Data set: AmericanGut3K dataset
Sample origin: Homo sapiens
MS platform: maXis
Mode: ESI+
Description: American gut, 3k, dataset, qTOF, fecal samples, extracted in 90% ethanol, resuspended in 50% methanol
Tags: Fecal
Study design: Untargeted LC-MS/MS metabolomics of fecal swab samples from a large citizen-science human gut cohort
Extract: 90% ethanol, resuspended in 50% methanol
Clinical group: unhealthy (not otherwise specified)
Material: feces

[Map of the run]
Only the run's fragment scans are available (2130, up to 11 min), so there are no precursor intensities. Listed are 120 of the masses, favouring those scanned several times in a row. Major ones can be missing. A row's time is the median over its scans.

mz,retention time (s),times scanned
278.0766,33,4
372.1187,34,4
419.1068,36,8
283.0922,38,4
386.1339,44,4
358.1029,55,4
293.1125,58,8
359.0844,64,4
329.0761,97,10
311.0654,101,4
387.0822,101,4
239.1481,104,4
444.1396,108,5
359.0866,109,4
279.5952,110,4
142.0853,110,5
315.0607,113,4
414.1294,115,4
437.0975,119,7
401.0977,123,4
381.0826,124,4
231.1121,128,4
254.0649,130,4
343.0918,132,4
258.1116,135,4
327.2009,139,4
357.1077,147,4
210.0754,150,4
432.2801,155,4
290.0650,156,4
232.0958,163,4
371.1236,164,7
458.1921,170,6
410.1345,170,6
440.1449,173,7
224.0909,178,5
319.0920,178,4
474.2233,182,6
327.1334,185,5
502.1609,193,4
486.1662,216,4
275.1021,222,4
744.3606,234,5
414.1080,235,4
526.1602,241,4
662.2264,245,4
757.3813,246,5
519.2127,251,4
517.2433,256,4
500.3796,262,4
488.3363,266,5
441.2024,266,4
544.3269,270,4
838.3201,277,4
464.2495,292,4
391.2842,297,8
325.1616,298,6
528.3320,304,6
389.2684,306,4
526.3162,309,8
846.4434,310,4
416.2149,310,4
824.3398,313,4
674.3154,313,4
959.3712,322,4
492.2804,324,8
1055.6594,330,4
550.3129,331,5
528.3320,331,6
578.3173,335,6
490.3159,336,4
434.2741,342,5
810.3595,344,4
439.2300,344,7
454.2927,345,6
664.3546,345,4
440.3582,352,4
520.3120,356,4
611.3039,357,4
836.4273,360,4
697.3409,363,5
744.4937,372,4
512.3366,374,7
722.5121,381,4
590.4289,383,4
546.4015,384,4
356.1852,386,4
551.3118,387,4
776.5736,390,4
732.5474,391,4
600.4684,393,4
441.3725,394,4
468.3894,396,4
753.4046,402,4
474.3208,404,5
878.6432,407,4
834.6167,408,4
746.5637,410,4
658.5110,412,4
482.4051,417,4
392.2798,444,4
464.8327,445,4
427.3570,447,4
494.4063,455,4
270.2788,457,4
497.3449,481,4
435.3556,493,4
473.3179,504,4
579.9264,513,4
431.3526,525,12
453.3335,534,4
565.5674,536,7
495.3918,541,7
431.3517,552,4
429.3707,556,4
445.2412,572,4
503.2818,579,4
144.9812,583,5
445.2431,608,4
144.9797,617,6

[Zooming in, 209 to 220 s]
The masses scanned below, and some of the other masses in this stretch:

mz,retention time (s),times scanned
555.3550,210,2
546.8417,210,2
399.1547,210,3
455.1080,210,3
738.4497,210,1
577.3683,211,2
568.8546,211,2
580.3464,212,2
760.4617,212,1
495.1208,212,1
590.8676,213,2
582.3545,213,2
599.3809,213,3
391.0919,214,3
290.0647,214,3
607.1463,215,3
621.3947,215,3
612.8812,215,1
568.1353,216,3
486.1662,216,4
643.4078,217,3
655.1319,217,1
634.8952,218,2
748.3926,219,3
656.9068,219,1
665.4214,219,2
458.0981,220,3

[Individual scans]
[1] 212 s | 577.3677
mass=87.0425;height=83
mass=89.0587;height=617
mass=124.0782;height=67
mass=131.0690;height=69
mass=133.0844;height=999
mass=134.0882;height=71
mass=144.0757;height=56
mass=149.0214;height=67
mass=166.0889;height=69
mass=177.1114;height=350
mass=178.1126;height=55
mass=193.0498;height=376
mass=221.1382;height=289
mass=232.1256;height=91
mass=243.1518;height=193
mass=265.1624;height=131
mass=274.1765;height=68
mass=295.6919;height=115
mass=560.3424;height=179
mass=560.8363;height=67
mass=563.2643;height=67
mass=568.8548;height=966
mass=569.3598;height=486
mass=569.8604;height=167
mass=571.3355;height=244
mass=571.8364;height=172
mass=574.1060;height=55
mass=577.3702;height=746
Precursor loses NH3 to 560.3424. Low-mass fragments fit 144.0757 C5H10N3O2+, 89.0587 C4H9O2+.

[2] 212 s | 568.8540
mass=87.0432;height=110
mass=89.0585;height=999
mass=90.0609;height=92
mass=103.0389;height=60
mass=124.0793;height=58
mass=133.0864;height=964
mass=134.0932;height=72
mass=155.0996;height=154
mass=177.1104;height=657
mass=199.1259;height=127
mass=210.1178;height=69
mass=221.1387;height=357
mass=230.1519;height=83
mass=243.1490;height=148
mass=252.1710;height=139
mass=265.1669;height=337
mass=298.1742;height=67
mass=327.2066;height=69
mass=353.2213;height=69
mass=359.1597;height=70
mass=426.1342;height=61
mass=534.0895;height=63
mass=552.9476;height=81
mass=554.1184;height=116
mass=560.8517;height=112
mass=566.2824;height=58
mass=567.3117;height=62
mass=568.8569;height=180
Low-mass fragments fit 133.0864 C6H13O3+, 103.0389 C4H7O3+, 89.0585 C4H9O2+, 87.0432 C4H7O2+.

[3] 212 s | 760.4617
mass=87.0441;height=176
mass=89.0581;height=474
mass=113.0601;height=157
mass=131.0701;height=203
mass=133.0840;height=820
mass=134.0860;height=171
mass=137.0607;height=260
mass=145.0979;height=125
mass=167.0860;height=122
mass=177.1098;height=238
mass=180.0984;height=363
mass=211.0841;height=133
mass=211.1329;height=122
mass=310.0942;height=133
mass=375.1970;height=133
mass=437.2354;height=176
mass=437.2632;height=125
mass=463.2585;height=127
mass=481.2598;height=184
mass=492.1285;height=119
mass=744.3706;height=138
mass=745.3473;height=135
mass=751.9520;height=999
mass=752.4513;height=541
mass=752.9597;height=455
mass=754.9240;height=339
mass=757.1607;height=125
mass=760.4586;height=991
Low-mass fragments fit 113.0601 C6H9O2+, 87.0441 C4H7O2+.

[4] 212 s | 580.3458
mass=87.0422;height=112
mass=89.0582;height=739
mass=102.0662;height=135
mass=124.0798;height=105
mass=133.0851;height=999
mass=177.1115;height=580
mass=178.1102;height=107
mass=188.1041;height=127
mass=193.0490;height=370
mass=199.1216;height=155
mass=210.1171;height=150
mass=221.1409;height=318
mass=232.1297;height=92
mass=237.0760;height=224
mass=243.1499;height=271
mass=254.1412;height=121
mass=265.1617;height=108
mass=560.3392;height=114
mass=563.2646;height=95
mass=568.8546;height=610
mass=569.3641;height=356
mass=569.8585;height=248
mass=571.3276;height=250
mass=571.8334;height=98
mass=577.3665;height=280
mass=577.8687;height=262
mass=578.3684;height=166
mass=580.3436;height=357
Precursor loses HF to 560.3392.

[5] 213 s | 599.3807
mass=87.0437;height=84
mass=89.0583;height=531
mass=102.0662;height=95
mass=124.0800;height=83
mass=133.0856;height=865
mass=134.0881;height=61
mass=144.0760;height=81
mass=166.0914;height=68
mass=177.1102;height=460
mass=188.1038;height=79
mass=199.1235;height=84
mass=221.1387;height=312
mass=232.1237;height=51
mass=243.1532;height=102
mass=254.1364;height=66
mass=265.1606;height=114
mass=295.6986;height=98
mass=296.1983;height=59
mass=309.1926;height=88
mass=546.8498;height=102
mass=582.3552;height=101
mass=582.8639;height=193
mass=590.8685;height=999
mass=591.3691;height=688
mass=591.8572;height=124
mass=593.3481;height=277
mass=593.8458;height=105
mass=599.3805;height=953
Precursor loses NH3 to 582.3552. Low-mass fragments fit 144.0760 C5H10N3O2+, 87.0437 C4H7O2+.

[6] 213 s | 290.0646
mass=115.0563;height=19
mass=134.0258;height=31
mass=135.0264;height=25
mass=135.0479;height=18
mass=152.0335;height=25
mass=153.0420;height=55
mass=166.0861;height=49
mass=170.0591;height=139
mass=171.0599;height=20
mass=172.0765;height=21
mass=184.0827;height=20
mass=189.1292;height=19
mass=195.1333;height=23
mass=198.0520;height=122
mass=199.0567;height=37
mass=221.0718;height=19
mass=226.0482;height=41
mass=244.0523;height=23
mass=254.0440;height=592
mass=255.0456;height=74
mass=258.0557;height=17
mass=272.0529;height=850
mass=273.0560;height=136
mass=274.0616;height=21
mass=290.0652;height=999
Precursor loses H2O to 272.0529, 2 H2O to 254.0440.

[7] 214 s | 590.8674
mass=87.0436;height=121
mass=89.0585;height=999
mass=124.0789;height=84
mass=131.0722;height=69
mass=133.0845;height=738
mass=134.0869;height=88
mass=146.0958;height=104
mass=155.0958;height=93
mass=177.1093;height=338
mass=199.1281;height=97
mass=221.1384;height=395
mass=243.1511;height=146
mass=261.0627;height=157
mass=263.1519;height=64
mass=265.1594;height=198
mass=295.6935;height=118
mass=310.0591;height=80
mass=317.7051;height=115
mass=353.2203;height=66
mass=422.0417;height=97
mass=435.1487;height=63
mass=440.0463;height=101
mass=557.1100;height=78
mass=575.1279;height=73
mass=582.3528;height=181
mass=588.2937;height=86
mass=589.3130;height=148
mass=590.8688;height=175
Low-mass fragments fit 146.0958 C10H12N+, 89.0585 C4H9O2+, 87.0436 C4H7O2+.

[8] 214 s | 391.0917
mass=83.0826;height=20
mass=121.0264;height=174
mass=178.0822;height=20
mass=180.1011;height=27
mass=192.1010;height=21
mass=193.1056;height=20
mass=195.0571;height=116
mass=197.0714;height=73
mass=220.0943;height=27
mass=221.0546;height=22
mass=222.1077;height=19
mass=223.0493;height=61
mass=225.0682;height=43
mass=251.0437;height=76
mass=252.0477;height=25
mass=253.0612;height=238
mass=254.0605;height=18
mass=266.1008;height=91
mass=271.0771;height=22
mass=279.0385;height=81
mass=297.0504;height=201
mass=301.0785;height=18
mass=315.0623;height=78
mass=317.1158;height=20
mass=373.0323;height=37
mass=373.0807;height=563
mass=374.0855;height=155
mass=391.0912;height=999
C21H15N2O6+; most likely C21H14N2O6 as [M+H]+. No structure assigned. Estimated probability 0.94.
Annotated peaks:
391.0912 precursor
373.0807 C21H13N2O5+ (loss of H2O)
315.0623 C15H11N2O6+ (loss of C6H4)
297.0504 C15H9N2O5+ (loss of C6H6O)
253.0612 C14H9N2O3+
223.0493 C13H7N2O2+
197.0714 C12H9N2O+

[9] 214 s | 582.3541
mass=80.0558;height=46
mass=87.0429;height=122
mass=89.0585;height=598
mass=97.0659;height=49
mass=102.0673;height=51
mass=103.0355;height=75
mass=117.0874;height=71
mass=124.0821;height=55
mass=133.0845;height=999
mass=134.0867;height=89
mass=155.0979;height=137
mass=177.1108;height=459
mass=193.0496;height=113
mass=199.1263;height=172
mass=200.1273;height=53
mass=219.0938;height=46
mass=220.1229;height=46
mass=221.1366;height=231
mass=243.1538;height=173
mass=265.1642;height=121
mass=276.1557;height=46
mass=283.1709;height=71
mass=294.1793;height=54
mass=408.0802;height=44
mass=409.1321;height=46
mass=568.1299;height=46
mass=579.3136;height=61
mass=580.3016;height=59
Low-mass fragments fit 89.0585 C4H9O2+, 87.0429 C4H7O2+.

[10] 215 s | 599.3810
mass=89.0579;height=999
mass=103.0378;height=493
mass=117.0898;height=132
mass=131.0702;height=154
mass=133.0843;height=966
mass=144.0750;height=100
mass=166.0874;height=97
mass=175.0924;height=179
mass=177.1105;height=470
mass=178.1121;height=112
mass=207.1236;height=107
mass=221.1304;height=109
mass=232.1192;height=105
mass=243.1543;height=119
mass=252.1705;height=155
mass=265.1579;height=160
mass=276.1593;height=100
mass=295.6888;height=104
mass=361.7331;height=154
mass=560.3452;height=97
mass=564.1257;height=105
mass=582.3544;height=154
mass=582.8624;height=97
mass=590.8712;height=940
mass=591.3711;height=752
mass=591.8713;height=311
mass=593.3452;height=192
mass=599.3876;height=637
Precursor loses NH3 to 582.3544. Low-mass fragments fit 103.0378 C4H7O3+.

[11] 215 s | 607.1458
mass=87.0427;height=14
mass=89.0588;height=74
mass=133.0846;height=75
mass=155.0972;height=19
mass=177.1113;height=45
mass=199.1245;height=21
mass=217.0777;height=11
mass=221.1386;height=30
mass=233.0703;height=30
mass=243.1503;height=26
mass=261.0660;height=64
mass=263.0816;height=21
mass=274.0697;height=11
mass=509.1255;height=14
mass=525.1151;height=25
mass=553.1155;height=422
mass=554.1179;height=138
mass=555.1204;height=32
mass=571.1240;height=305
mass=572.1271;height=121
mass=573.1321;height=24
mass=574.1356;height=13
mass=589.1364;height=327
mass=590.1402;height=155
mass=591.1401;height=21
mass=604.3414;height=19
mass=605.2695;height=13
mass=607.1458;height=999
Precursor loses H2O to 589.1364, 2 H2O to 571.1240, 3 H2O to 553.1155. Low-mass fragments fit 89.0588 C4H9O2+.

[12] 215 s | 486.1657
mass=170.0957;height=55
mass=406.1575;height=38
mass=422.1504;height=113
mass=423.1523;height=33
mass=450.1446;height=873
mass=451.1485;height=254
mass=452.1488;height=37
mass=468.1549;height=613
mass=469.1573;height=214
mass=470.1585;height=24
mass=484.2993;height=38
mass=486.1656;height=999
Tentative composition C27H24N3O6+. Estimated probability 0.66.
Annotated peaks:
486.1656 precursor
468.1549 C27H22N3O5+ (loss of H2O)
450.1446 C27H20N3O4+ (loss of 2 H2O)
422.1504 C26H20N3O3+ (loss of CH2O2 + H2O)
170.0957 C12H12N+

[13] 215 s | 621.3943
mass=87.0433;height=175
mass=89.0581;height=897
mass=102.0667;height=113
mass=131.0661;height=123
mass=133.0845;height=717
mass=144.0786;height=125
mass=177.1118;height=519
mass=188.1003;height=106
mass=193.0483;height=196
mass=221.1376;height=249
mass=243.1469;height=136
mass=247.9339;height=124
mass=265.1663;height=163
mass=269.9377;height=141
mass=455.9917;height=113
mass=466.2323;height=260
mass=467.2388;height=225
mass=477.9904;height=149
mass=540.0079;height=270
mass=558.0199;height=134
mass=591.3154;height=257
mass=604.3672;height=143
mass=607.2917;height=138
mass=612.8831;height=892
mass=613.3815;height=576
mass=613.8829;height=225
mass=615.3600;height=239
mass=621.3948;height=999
Tentative composition C30H57N2O11+. This ion alone may not settle the call. Some main peaks are unassigned, so the spectrum may be mixed.

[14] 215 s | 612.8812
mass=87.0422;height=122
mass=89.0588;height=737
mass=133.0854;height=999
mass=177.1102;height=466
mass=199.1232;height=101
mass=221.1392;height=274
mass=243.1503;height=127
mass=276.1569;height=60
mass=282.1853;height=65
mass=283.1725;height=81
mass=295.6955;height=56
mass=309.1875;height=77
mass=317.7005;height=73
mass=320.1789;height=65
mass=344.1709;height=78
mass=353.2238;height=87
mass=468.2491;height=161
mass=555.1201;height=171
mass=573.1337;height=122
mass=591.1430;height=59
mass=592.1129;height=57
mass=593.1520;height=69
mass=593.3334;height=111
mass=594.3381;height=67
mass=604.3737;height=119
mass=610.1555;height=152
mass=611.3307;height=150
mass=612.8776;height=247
Low-mass fragments fit 89.0588 C4H9O2+.

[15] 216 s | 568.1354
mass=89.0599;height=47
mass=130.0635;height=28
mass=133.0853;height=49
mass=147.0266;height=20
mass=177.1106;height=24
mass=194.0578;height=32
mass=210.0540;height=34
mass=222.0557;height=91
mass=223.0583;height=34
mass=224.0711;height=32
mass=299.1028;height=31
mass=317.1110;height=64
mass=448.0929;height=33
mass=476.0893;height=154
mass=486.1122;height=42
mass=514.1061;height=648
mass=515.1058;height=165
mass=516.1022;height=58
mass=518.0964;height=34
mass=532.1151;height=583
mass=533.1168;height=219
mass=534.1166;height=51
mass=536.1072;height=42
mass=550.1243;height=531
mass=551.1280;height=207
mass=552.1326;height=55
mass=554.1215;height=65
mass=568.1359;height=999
Precursor loses H2O to 550.1243, 2 H2O to 532.1151. Low-mass fragments fit 89.0599 C4H9O2+.

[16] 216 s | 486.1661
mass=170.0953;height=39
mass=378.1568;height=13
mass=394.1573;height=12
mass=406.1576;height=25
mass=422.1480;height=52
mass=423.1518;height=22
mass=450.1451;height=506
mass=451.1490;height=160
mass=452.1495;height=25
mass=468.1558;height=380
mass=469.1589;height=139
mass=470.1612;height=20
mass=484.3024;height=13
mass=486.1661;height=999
Tentative composition C27H24N3O6+. Estimated probability 0.66.
Annotated peaks:
486.1661 precursor
468.1558 C27H22N3O5+ (loss of H2O)
450.1451 C27H20N3O4+ (loss of 2 H2O)
422.1480 C26H20N3O3+ (loss of CH2O2 + H2O)
170.0953 C12H12N+

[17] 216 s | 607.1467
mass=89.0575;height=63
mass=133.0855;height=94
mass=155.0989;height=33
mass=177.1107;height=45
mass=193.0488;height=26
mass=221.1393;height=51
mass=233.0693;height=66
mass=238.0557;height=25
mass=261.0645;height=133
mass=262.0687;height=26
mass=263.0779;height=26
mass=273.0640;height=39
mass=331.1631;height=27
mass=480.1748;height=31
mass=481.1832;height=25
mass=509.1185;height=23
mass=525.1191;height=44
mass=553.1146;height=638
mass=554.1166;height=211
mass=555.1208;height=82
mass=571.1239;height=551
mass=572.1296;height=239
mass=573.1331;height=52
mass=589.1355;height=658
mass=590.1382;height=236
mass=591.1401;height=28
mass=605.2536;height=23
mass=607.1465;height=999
Precursor loses H2O to 589.1355, 2 H2O to 571.1239, 3 H2O to 553.1146.

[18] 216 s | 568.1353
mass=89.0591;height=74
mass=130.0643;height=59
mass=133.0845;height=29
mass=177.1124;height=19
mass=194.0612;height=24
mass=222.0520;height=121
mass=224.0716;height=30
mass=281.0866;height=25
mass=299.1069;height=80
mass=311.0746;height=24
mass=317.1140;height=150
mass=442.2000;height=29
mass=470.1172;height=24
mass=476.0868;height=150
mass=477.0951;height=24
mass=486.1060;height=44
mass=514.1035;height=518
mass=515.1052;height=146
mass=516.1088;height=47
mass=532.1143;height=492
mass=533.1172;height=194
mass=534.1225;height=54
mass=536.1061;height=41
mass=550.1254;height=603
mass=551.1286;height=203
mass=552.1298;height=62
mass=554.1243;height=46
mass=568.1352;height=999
Precursor loses H2O to 550.1254, 2 H2O to 532.1143, 3 H2O to 514.1035. Low-mass fragments fit 130.0643 C9H8N+, 89.0591 C4H9O2+. Tentative formulas, best first: C30H22N3O9+ 0.27.

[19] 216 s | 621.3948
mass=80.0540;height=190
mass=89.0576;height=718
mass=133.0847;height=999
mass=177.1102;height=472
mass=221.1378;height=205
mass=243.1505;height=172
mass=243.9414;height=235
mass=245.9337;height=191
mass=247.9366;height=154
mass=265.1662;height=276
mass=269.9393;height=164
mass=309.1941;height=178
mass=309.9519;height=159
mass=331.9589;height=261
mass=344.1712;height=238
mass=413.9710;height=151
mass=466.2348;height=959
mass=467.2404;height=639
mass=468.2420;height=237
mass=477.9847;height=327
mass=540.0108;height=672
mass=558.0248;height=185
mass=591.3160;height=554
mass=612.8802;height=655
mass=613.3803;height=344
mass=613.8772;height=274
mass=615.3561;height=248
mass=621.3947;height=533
Tentative composition C30H57N2O11+. This ion alone may not settle the call. Some main peaks are unassigned, so the spectrum may be mixed.

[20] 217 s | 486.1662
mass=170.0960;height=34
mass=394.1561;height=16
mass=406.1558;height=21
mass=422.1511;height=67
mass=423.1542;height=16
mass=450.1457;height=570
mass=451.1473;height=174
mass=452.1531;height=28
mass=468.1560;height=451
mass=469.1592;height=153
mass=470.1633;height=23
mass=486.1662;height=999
Tentative composition C27H24N3O6+. Estimated probability 0.66.
Annotated peaks:
486.1662 precursor
468.1560 C27H22N3O5+ (loss of H2O)
450.1457 C27H20N3O4+ (loss of 2 H2O)
422.1511 C26H20N3O3+ (loss of CH2O2 + H2O)
170.0960 C12H12N+

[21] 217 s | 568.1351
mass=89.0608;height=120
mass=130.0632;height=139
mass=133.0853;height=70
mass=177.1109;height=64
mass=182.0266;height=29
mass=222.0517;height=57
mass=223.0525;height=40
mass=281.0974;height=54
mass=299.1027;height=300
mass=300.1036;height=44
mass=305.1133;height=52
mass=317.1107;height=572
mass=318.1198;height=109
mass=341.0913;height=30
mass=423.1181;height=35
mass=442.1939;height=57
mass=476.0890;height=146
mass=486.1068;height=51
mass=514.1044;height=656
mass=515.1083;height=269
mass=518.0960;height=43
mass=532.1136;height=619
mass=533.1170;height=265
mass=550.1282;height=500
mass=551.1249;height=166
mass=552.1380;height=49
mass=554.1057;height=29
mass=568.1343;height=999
Precursor ion composition C28H19FN7O6+; no structure assigned.
Annotated peaks:
568.1343 precursor
550.1282 C28H17FN7O5+ (loss of H2O)
532.1136 C28H15FN7O4+ (loss of 2 H2O)

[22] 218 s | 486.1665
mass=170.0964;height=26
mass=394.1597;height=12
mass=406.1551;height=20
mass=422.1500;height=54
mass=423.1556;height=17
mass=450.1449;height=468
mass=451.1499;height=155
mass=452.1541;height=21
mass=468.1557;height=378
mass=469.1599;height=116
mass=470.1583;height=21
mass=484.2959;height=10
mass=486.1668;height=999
Tentative composition C27H24N3O6+. Estimated probability 0.66.
Annotated peaks:
486.1668 precursor
468.1557 C27H22N3O5+ (loss of H2O)
450.1449 C27H20N3O4+ (loss of 2 H2O)
422.1500 C26H20N3O3+ (loss of CH2O2 + H2O)
406.1551 C26H20N3O2+ (loss of CH4O4)
170.0964 C12H12N+

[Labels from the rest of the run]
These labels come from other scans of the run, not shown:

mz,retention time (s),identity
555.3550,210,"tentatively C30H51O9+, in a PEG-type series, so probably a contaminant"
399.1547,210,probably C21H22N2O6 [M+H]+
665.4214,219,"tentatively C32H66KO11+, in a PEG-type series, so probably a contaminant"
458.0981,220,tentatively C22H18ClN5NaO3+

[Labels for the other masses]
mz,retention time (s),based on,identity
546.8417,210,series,"likely an ethoxylated polymer, one of a series with steps of C2H4O"
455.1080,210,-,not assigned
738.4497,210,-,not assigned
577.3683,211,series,"likely an ethoxylated polymer, one of a series with steps of C2H4O"
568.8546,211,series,"likely an ethoxylated polymer, one of a series with steps of C2H4O"
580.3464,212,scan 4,not assigned
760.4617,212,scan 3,not assigned
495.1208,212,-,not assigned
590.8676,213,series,"likely an ethoxylated polymer, one of a series with steps of C2H4O"
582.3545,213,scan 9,not assigned
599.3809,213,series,"likely an ethoxylated polymer, one of a series with steps of C2H4O"
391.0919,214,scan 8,probably C21H14N2O6 [M+H]+
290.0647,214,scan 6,not assigned
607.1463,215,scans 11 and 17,not assigned
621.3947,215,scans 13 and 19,tentatively C30H57N2O11+ (the spectrum may be mixed)
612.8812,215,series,"likely an ethoxylated polymer, one of a series with steps of C2H4O"
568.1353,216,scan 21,C28H19FN7O6+
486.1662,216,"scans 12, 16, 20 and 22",tentatively C27H24N3O6+
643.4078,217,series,"likely an ethoxylated polymer, one of a series with steps of C2H4O"
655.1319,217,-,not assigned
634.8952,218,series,"likely an ethoxylated polymer, one of a series with steps of C2H4O"
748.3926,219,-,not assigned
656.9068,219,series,"likely an ethoxylated polymer, one of a series with steps of C2H4O"